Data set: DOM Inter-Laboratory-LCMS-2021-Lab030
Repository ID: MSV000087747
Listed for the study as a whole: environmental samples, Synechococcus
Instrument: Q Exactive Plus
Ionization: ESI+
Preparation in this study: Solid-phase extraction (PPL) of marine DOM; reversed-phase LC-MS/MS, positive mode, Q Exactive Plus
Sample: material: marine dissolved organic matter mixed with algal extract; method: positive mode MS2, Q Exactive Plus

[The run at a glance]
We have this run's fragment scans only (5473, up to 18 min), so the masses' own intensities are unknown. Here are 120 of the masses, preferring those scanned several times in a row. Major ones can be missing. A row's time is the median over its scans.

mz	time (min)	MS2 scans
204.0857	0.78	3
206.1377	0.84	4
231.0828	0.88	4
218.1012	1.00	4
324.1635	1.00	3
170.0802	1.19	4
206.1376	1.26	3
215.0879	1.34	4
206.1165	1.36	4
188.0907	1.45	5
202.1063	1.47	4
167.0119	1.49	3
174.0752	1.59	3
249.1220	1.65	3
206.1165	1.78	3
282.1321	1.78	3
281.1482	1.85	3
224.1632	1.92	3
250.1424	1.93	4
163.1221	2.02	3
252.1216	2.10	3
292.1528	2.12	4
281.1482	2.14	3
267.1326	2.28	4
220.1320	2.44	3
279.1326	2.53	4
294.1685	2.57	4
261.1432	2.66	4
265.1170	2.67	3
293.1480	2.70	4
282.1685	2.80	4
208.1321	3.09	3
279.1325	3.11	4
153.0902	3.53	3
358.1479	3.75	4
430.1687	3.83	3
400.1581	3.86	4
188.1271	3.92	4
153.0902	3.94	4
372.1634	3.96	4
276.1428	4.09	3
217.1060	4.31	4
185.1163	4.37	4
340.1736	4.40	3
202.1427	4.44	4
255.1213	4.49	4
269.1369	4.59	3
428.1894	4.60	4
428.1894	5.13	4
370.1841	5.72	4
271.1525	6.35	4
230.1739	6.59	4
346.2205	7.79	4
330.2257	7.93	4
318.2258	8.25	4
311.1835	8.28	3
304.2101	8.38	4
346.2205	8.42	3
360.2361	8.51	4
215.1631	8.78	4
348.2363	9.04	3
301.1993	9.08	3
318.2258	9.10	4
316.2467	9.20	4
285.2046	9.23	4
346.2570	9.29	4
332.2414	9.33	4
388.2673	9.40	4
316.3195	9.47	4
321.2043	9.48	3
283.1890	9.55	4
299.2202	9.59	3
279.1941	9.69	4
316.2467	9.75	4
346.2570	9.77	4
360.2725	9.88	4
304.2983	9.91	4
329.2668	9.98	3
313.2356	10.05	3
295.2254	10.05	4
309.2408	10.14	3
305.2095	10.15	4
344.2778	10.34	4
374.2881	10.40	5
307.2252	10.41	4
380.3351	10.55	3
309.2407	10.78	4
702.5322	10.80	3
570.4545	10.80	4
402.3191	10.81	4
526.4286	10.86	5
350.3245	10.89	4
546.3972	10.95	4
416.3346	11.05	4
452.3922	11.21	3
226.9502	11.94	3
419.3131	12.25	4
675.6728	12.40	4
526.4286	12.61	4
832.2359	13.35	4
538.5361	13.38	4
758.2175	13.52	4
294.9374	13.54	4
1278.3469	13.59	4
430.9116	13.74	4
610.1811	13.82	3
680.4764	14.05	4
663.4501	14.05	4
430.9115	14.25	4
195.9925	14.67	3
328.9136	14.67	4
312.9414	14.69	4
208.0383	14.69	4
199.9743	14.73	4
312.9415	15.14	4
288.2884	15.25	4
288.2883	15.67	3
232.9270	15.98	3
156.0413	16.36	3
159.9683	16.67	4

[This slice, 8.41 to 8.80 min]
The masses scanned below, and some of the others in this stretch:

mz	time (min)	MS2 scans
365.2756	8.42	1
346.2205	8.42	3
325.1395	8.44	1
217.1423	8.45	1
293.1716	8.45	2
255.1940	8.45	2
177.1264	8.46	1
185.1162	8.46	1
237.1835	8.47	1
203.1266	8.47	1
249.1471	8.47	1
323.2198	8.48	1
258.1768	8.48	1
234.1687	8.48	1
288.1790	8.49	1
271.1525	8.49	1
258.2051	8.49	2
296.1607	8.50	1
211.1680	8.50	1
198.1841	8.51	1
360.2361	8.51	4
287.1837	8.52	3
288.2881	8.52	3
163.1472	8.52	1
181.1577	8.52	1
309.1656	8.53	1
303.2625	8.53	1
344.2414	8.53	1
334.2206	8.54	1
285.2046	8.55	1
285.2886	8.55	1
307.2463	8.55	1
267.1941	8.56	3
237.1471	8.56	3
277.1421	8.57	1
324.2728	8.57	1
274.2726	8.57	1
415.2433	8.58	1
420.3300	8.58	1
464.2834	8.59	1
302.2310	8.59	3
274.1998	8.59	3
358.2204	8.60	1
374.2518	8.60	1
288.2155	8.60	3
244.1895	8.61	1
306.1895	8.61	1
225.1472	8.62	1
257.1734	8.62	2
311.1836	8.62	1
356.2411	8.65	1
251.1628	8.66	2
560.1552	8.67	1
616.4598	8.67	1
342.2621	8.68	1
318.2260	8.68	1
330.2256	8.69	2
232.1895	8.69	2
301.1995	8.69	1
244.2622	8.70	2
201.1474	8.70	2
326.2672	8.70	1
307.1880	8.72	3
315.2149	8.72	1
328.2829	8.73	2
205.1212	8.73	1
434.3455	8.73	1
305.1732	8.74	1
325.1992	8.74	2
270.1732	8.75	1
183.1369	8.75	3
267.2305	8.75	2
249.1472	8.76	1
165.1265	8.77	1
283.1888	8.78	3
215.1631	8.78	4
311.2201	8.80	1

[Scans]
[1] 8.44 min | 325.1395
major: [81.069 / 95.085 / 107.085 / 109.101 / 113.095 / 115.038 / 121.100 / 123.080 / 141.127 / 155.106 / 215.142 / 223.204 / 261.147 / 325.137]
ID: By mass alone: 155.106 C9H15O2+, 141.127 C9H17O+, 123.080 C8H11O+, 121.100 C9H13+, 115.038 C5H7O3+, 113.095 C7H13O+, 109.101 C8H13+, 107.085 C8H11+, 95.085 C7H11+, 81.069 C6H9+. Tentative formulas, best first: C13H26O7P+ 0.33.

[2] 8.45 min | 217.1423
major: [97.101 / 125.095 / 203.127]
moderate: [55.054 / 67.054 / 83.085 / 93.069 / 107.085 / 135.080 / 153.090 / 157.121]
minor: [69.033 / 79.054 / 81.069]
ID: [M+H]+ of C11H20O4, probably Dimethyl azelate, COC(=O)CCCCCCCC(=O)OC.
Chance of each structure for C11H20O4 [M+H]+:
- Dimethyl azelate, COC(=O)CCCCCCCC(=O)OC: 71%
- 10-Methoxy-10-oxodecanoic acid, COC(=O)CCCCCCCCC(=O)O: 4%
- something else: 25%
Peak formulas, by exact mass:
- 203.127 C10H19O4+ (loss of CH2)
- 157.121 C9H17O2+ (loss of C2H4O2)
- 153.090 C9H13O2+
- 135.080 C9H11O+
- 125.095 C8H13O+ (loss of C3H8O3)
- 107.085 C8H11+
- 97.101 C7H13+
- 93.069 C7H9+
- 83.085 C6H11+
- 81.069 C6H9+
- 79.054 C6H7+
- 69.033 C4H5O+
- 67.054 C5H7+
- 55.054 C4H7+

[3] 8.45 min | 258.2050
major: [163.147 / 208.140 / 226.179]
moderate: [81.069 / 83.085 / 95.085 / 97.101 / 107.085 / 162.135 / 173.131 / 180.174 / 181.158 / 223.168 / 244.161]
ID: Ion C14H28NO3+, likely [M+H]+ of C14H27NO3; structure open.
Peak formulas, by exact mass:
- 226.179 C13H24NO2+ (loss of CH4O)
- 223.168 C14H23O2+ (loss of H2O + NH3)
- 181.158 C12H21O+ (loss of C2H7NO2)
- 180.174 C12H22N+ (loss of C2H6O3)
- 173.131 C13H17+
- 163.147 C12H19+
- 107.085 C8H11+
- 97.101 C7H13+
- 95.085 C7H11+
- 83.085 C6H11+
- 81.069 C6H9+

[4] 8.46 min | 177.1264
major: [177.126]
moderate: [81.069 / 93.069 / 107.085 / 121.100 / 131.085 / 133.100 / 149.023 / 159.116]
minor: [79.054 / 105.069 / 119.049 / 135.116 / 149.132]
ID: Composition C12H17O+; not identified further.
Peak formulas, by exact mass:
- 177.126 C12H17O+ (precursor)
- 159.116 C12H15+ (loss of H2O)
- 149.132 C11H17+ (loss of CO)
- 135.116 C10H15+ (loss of C2H2O)
- 133.100 C10H13+ (loss of C2H4O)
- 131.085 C10H11+ (loss of C2H6O)
- 121.100 C9H13+ (loss of C3H4O)
- 119.049 C8H7O+ (loss of C4H10)
- 107.085 C8H11+ (loss of C4H6O)
- 105.069 C8H9+ (loss of C4H8O)
- 93.069 C7H9+ (loss of C5H8O)
- 81.069 C6H9+ (loss of C6H8O)
- 79.054 C6H7+ (loss of C6H10O)

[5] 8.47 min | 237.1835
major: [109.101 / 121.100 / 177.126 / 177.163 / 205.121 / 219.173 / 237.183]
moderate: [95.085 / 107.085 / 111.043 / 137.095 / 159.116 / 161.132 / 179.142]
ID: Composition C15H25O2+; not identified further.
Peak formulas, by exact mass:
- 237.183 C15H25O2+ (precursor)
- 219.173 C15H23O+ (loss of H2O)
- 179.142 C12H19O+ (loss of C3H6O)
- 177.163 C13H21+ (loss of C2H4O2)
- 177.126 C12H17O+ (loss of C3H8O)
- 161.132 C12H17+ (loss of C3H8O2)
- 159.116 C12H15+
- 137.095 C9H13O+
- 121.100 C9H13+
- 111.043 C6H7O2+
- 109.101 C8H13+
- 107.085 C8H11+
- 95.085 C7H11+

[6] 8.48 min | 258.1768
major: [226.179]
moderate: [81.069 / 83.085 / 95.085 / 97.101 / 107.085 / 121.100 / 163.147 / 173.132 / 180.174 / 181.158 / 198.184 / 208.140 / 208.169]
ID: Ion formula probably C14H25O4+. The selected precursor is its M+1 isotope peak.

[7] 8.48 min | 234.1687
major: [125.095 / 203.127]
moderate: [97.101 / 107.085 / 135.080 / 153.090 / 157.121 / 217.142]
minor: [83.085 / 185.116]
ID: Elutes with scan 2, and the two masses fit one molecule, C11H20O4, as [M+H]+ there and [M+NH4]+ here. Tentatively Dimethyl azelate, COC(=O)CCCCCCCC(=O)OC (C11H20O4, [M+NH4]+). Likely class: Fatty Acyls.
Chance of each structure for C11H20O4 [M+NH4]+:
- Dimethyl azelate, COC(=O)CCCCCCCC(=O)OC: 52%
- 10-Methoxy-10-oxodecanoic acid, COC(=O)CCCCCCCCC(=O)O: 6%
- something else: 42%
Peak formulas, by exact mass:
- 217.142 C11H21O4+ (loss of NH3)
- 203.127 C10H19O4+ (loss of CH5N)
- 157.121 C9H17O2+ (loss of C2H7NO2)
- 153.090 C9H13O2+
- 135.080 C9H11O+
- 125.095 C8H13O+
- 107.085 C8H11+
- 97.101 C7H13+
- 83.085 C6H11+

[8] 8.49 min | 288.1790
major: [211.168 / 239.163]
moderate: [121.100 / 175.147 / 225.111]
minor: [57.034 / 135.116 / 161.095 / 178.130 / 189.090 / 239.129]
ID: Ion formula probably C14H26NO5+.

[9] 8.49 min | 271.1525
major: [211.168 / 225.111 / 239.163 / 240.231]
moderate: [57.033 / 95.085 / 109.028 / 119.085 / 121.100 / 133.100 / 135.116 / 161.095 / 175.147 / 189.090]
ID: Ion C14H23O5+, likely [M+H]+ of C14H22O5; structure open.
Peak formulas, by exact mass:
- 225.111 C12H17O4+ (loss of C2H6O)
- 189.090 C12H13O2+
- 175.147 C13H19+ (loss of CH4O5)
- 161.095 C11H13O+
- 135.116 C10H15+
- 133.100 C10H13+
- 121.100 C9H13+
- 119.085 C9H11+
- 109.028 C6H5O2+
- 95.085 C7H11+
- 57.033 C3H5O+

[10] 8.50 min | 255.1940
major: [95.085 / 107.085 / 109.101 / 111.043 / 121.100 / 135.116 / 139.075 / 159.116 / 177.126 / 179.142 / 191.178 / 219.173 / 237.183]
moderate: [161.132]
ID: Composition C15H27O3+; not identified further.
Peak formulas, by exact mass:
- 237.183 C15H25O2+ (loss of H2O)
- 219.173 C15H23O+ (loss of 2 H2O)
- 191.178 C14H23+ (loss of CH2O2 + H2O)
- 179.142 C12H19O+ (loss of C3H8O2)
- 177.126 C12H17O+
- 161.132 C12H17+
- 159.116 C12H15+
- 139.075 C8H11O2+
- 135.116 C10H15+
- 121.100 C9H13+
- 111.043 C6H7O2+
- 109.101 C8H13+
- 107.085 C8H11+
- 95.085 C7H11+

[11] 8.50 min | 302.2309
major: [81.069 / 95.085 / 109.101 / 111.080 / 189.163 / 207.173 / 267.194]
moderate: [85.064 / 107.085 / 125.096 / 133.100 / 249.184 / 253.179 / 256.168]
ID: Composition C16H32NO4+; not identified further.
Peak formulas, by exact mass:
- 267.194 C16H27O3+ (loss of H2O + NH3)
- 253.179 C15H25O3+
- 249.184 C16H25O2+ (loss of 2 H2O + NH3)
- 207.173 C14H23O+
- 189.163 C14H21+
- 133.100 C10H13+
- 125.096 C8H13O+
- 111.080 C7H11O+
- 109.101 C8H13+
- 107.085 C8H11+
- 95.085 C7H11+
- 85.064 C5H9O+
- 81.069 C6H9+

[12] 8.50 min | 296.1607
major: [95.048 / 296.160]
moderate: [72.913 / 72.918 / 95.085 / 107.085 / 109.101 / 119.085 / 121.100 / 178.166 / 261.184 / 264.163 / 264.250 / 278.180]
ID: Comes out with scan 3, and the two masses fit one molecule, C14H27NO3, as [M+H]+ there and [M+K]+ here. That would make the ion C14H27KNO3+.
Peak formulas, by exact mass:
- 296.160 C14H27KNO3+ (precursor)
- 121.100 C9H13+
- 119.085 C9H11+
- 109.101 C8H13+
- 107.085 C8H11+
- 95.085 C7H11+
- 95.048 C6H7O+

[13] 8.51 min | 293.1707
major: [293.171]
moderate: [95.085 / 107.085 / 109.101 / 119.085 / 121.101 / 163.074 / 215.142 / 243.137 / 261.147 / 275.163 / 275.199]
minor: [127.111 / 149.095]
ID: Ion C15H26NaO4+, likely [M+Na]+ of C15H26O4; structure open. This ion alone may not settle the call.
Peak formulas, by exact mass:
- 293.171 C15H26NaO4+ (precursor)
- 215.142 C15H19O+
- 149.095 C10H13O+
- 127.111 C8H15O+
- 121.101 C9H13+
- 119.085 C9H11+
- 109.101 C8H13+
- 107.085 C8H11+
- 95.085 C7H11+

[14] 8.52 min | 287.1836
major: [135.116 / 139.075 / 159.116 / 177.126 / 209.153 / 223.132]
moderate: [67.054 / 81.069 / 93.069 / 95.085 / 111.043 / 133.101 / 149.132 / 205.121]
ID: Ion C15H27O5+, likely [M+H]+ of C15H26O5; structure open.
Peak formulas, by exact mass:
- 223.132 C13H19O3+
- 209.153 C13H21O2+ (loss of C2H6O3)
- 205.121 C13H17O2+
- 177.126 C12H17O+
- 159.116 C12H15+
- 149.132 C11H17+
- 139.075 C8H11O2+
- 135.116 C10H15+
- 133.101 C10H13+
- 111.043 C6H7O2+
- 95.085 C7H11+
- 93.069 C7H9+
- 81.069 C6H9+
- 67.054 C5H7+

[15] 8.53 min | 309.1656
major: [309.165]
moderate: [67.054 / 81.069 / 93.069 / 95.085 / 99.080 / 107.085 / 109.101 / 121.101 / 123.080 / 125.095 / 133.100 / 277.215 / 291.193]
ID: Comes out with scan 14, and together they fit one molecule, C15H26O5, as [M+H]+ there and [M+Na]+ here. The ion is then C15H26NaO5+.
Peak formulas, by exact mass:
- 309.165 C15H26NaO5+ (precursor)
- 133.100 C10H13+
- 125.095 C8H13O+
- 123.080 C8H11O+
- 121.101 C9H13+
- 109.101 C8H13+
- 107.085 C8H11+
- 99.080 C6H11O+
- 95.085 C7H11+
- 93.069 C7H9+
- 81.069 C6H9+
- 67.054 C5H7+

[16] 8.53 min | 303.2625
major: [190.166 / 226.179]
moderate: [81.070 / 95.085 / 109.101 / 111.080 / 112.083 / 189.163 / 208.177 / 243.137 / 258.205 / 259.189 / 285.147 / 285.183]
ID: Neutral losses: C2H7N to 258.205. By mass alone: 95.085 C7H11+, 81.070 C6H9+. Tentative formulas, best first: C16H35N2O3+ 0.28.

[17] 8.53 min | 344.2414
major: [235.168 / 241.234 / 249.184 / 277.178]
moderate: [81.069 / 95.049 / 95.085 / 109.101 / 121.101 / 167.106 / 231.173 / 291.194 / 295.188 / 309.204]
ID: Ion C18H34NO5+, likely [M+NH4]+ of C18H30O5; structure open.
Peak formulas, by exact mass:
- 309.204 C18H29O4+ (loss of H2O + NH3)
- 295.188 C17H27O4+
- 291.194 C18H27O3+ (loss of 2 H2O + NH3)
- 277.178 C17H25O3+
- 249.184 C16H25O2+
- 235.168 C15H23O2+
- 231.173 C16H23O+
- 167.106 C10H15O2+
- 121.101 C9H13+
- 109.101 C8H13+
- 95.085 C7H11+
- 95.049 C6H7O+
- 81.069 C6H9+

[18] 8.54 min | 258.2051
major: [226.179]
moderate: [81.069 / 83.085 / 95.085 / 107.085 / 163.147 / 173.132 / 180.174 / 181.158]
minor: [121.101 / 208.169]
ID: Composition C14H28NO3+; not identified further.
Peak formulas, by exact mass:
- 226.179 C13H24NO2+ (loss of CH4O)
- 181.158 C12H21O+ (loss of C2H7NO2)
- 180.174 C12H22N+ (loss of C2H6O3)
- 173.132 C13H17+
- 163.147 C12H19+
- 121.101 C9H13+
- 107.085 C8H11+
- 95.085 C7H11+
- 83.085 C6H11+
- 81.069 C6H9+

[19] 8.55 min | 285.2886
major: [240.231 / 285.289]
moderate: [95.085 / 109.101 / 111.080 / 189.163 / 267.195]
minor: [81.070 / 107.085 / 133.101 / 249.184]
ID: [M+H]+ of C17H36N2O; probably N-[3-(Dimethylamino)propyl]dodecanamide, CCCCCCCCCCCC(=O)NCCCN(C)C or a near isomer.
Peak formulas, by exact mass:
- 285.289 C17H37N2O+ (precursor)
- 240.231 C15H30NO+ (loss of C2H7N)
- 111.080 C7H11O+
- 109.101 C8H13+
- 95.085 C7H11+

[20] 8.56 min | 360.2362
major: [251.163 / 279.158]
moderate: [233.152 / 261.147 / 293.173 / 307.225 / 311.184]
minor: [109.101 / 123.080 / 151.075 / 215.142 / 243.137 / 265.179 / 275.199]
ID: Ion C18H34NO6+, likely [M+NH4]+ of C18H30O6; structure open.
Peak formulas, by exact mass:
- 311.184 C17H27O5+
- 293.173 C17H25O4+
- 279.158 C16H23O4+
- 261.147 C16H21O3+
- 251.163 C15H23O3+
- 243.137 C16H19O2+
- 233.152 C15H21O2+
- 215.142 C15H19O+
- 151.075 C9H11O2+

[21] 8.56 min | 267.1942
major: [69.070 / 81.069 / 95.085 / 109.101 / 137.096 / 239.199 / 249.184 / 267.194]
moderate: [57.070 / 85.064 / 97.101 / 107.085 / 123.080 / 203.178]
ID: Composition C16H27O3+; not identified further.
Peak formulas, by exact mass:
- 267.194 C16H27O3+ (precursor)
- 249.184 C16H25O2+ (loss of H2O)
- 239.199 C15H27O2+ (loss of CO)
- 203.178 C15H23+ (loss of CH2O2 + H2O)
- 137.096 C9H13O+
- 123.080 C8H11O+
- 109.101 C8H13+
- 107.085 C8H11+
- 97.101 C7H13+
- 95.085 C7H11+
- 85.064 C5H9O+
- 81.069 C6H9+
- 69.070 C5H9+
- 57.070 C4H9+

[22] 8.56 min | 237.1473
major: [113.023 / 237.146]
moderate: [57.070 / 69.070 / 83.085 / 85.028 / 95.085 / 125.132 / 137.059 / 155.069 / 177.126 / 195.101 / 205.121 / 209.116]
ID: Composition C14H21O3+; not identified further.
Peak formulas, by exact mass:
- 237.146 C14H21O3+ (precursor)
- 209.116 C12H17O3+ (loss of C2H4)
- 205.121 C13H17O2+ (loss of CH4O)
- 195.101 C11H15O3+ (loss of C3H6)
- 177.126 C12H17O+ (loss of C2H4O2)
- 155.069 C8H11O3+ (loss of C6H10)
- 137.059 C8H9O2+
- 125.132 C9H17+
- 113.023 C5H5O3+
- 95.085 C7H11+
- 85.028 C4H5O2+
- 83.085 C6H11+
- 69.070 C5H9+
- 57.070 C4H9+

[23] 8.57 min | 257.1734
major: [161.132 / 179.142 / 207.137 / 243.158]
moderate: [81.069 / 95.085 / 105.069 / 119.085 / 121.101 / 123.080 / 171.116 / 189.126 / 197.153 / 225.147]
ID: Composition C14H25O4+; not identified further.
Peak formulas, by exact mass:
- 243.158 C13H23O4+ (loss of CH2)
- 225.147 C13H21O3+ (loss of CH4O)
- 207.137 C13H19O2+
- 197.153 C12H21O2+ (loss of C2H4O2)
- 189.126 C13H17O+
- 179.142 C12H19O+ (loss of C2H6O3)
- 171.116 C13H15+
- 161.132 C12H17+
- 123.080 C8H11O+
- 121.101 C9H13+
- 119.085 C9H11+
- 105.069 C8H9+
- 95.085 C7H11+
- 81.069 C6H9+

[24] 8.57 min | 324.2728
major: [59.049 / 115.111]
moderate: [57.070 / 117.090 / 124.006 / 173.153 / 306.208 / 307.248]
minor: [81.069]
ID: Ion C16H38NO5+, likely [M+NH4]+ of C16H34O5; structure open.
Peak formulas, by exact mass:
- 173.153 C10H21O2+
- 117.090 C6H13O2+
- 115.111 C7H15O+
- 59.049 C3H7O+
- 57.070 C4H9+

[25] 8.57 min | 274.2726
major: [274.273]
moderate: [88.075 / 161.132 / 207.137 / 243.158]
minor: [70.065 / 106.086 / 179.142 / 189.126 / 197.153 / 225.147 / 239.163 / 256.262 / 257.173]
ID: Composition C16H36NO2+; not identified further.

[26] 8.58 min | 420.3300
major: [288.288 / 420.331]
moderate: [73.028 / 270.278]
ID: Ion formula probably C22H46NO6+.
Peak formulas, by exact mass:
- 420.331 C22H46NO6+ (precursor)
- 288.288 C17H38NO2+
- 270.278 C17H36NO+
- 73.028 C3H5O2+

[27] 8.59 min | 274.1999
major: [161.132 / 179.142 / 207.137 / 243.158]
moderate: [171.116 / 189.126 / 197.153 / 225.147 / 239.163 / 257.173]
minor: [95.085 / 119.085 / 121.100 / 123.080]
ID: Composition C14H28NO4+; not identified further.
Peak formulas, by exact mass:
- 257.173 C14H25O4+ (loss of NH3)
- 243.158 C13H23O4+ (loss of CH5N)
- 239.163 C14H23O3+ (loss of H2O + NH3)
- 225.147 C13H21O3+
- 207.137 C13H19O2+
- 197.153 C12H21O2+ (loss of C2H7NO2)
- 189.126 C13H17O+
- 179.142 C12H19O+
- 171.116 C13H15+
- 161.132 C12H17+
- 121.100 C9H13+
- 119.085 C9H11+
- 95.085 C7H11+

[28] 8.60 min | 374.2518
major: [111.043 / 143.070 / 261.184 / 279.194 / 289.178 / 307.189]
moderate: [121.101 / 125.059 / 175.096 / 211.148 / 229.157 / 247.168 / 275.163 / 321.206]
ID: Ion C19H36NO6+, likely [M+NH4]+ of C19H32O6; structure open.
Peak formulas, by exact mass:
- 307.189 C18H27O4+
- 289.178 C18H25O3+
- 279.194 C17H27O3+
- 275.163 C17H23O3+
- 261.184 C17H25O2+
- 247.168 C16H23O2+
- 229.157 C16H21O+
- 211.148 C16H19+
- 175.096 C8H15O4+
- 143.070 C7H11O3+
- 125.059 C7H9O2+
- 121.101 C9H13+
- 111.043 C6H7O2+

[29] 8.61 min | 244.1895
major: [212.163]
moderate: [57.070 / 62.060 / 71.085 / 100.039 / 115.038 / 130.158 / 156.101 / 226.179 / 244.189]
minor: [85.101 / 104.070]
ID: Composition C13H26NO3+; not identified further. Likely class: Fatty Acyls.
Peak formulas, by exact mass:
- 244.189 C13H26NO3+ (precursor)
- 226.179 C13H24NO2+ (loss of H2O)
- 212.163 C12H22NO2+ (loss of CH4O)
- 156.101 C8H14NO2+ (loss of C5H12O)
- 130.158 C8H20N+
- 115.038 C5H7O3+
- 100.039 C4H6NO2+
- 71.085 C5H11+
- 62.060 C2H8NO+
- 57.070 C4H9+

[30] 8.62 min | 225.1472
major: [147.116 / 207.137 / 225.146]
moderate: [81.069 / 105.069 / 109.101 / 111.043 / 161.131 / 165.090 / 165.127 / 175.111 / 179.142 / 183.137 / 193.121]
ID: Composition C13H21O3+; not identified further.
Peak formulas, by exact mass:
- 225.146 C13H21O3+ (precursor)
- 207.137 C13H19O2+ (loss of H2O)
- 193.121 C12H17O2+ (loss of CH4O)
- 183.137 C11H19O2+ (loss of C2H2O)
- 179.142 C12H19O+ (loss of CH2O2)
- 175.111 C12H15O+
- 165.127 C11H17O+ (loss of C2H4O2)
- 165.090 C10H13O2+ (loss of C3H8O)
- 161.131 C12H17+ (loss of CH2O2 + H2O)
- 147.116 C11H15+ (loss of C2H6O3)
- 111.043 C6H7O2+
- 109.101 C8H13+
- 105.069 C8H9+
- 81.069 C6H9+

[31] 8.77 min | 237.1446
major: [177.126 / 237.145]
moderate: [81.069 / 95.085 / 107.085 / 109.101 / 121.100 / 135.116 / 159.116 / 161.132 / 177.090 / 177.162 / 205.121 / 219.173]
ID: Ion formula probably C12H22NaO3+.
Peak formulas, by exact mass:
- 237.145 C12H22NaO3+ (precursor)
- 177.126 C12H17O+
- 161.132 C12H17+
- 159.116 C12H15+
- 135.116 C10H15+
- 121.100 C9H13+
- 109.101 C8H13+
- 107.085 C8H11+
- 95.085 C7H11+
- 81.069 C6H9+

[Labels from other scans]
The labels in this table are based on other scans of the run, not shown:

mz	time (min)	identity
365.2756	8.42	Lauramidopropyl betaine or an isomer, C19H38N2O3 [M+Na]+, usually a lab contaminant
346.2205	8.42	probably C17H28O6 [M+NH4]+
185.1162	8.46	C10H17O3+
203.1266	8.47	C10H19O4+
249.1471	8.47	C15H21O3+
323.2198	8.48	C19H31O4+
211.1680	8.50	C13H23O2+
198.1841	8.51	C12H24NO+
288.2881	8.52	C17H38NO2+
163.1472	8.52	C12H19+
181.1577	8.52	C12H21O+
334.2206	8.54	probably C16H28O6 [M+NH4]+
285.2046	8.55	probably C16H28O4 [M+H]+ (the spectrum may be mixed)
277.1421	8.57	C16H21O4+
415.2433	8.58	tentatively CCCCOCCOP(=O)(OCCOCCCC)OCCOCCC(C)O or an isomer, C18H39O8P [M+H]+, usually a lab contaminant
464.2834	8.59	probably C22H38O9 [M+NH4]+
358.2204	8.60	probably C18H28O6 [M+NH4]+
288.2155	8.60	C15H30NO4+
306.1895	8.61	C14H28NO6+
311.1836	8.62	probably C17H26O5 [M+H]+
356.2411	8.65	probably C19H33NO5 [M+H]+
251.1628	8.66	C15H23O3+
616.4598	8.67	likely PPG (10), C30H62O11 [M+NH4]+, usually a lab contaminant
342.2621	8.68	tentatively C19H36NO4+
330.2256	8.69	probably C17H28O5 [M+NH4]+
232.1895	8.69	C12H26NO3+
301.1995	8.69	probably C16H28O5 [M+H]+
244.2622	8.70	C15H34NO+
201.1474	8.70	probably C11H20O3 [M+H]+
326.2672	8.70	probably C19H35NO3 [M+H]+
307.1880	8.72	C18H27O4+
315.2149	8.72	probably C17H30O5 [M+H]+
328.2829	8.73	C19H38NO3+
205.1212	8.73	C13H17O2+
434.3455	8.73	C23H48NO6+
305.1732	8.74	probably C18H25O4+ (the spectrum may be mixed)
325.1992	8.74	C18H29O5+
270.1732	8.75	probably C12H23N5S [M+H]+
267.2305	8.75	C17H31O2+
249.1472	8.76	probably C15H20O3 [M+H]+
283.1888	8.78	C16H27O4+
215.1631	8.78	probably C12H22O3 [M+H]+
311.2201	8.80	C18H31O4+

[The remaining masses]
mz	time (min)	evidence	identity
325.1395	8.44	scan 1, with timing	probably [M+K]+ of the molecule that gives 287.1837 (C15H26O5)
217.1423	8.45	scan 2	likely Dimethyl azelate, C11H20O4 [M+H]+
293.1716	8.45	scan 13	probably C15H26O4 [M+Na]+
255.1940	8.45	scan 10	C15H27O3+
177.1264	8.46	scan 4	C12H17O+
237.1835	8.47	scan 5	C15H25O2+
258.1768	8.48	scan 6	perhaps an isotope peak of C14H25O4+
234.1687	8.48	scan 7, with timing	probably [M+NH4]+ of the molecule that gives 217.1423 (likely Dimethyl azelate)
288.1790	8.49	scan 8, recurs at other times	tentatively C14H26NO5+ (perhaps background, or a peak's tail)
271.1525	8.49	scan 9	probably C14H22O5 [M+H]+
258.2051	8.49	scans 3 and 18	probably C14H27NO3 [M+H]+
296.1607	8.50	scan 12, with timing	probably [M+K]+ of the molecule that gives 258.2051 (C14H27NO3)
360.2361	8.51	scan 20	probably C18H30O6 [M+NH4]+
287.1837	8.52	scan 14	probably C15H26O5 [M+H]+
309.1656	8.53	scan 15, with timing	probably [M+Na]+ of the molecule that gives 287.1837 (C15H26O5)
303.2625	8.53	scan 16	not assigned
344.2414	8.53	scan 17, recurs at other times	probably C18H30O5 [M+NH4]+ (perhaps background, or a peak's tail)
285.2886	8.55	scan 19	likely N-[3-(Dimethylamino)propyl]dodecanamide or an isomer, C17H36N2O [M+H]+, usually a lab contaminant
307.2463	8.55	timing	probably [M+H]+ of the molecule that gives 324.2728 (C16H34O5)
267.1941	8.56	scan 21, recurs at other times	C16H27O3+ (perhaps background, or a peak's tail)
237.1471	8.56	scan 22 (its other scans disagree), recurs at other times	C14H21O3+ (perhaps background, or a peak's tail)
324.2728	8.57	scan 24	probably C16H34O5 [M+NH4]+
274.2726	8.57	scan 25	probably C16H36NO2+
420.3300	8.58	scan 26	tentatively C22H46NO6+
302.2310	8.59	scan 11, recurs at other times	C16H32NO4+ (perhaps background, or a peak's tail)
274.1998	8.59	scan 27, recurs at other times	C14H28NO4+ (perhaps background, or a peak's tail)
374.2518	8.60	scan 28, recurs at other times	probably C19H32O6 [M+NH4]+ (perhaps background, or a peak's tail)
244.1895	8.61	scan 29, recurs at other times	C13H26NO3+ (perhaps background, or a peak's tail)
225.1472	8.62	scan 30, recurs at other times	C13H21O3+ (perhaps background, or a peak's tail)
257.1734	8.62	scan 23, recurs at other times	C14H25O4+ (perhaps background, or a peak's tail)
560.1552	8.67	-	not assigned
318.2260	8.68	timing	probably [M+NH4]+ of the molecule that gives 301.1995 (C16H28O5)
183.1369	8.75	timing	probably [M+H-H2O]+ of the molecule that gives 201.1474 (C11H20O3)
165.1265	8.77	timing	probably [M+H-2H2O]+ of the molecule that gives 201.1474 (C11H20O3)

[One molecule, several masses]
- At 8.45 min, 2 masses probably come from one molecule, likely Dimethyl azelate (C11H20O4): 217.1423 [M+H]+ and 234.1687 [M+NH4]+.
- At 8.49 min, 2 masses probably come from one molecule, C14H27NO3: 258.2051 [M+H]+ and 296.1607 [M+K]+.
- At 8.52 min, 3 masses probably come from one molecule, C15H26O5: 287.1837 [M+H]+, 309.1656 [M+Na]+ and 325.1395 [M+K]+.
- At 8.57 min, 2 masses probably come from one molecule, C16H34O5: 324.2728 [M+NH4]+ and 307.2463 [M+H]+.
- At 8.69 min, 2 masses probably come from one molecule, C16H28O5: 301.1995 [M+H]+ and 318.2260 [M+NH4]+.
- At 8.70 min, 3 masses probably come from one molecule, C11H20O3: 201.1474 [M+H]+, 183.1369 [M+H-H2O]+ and 165.1265 [M+H-2H2O]+.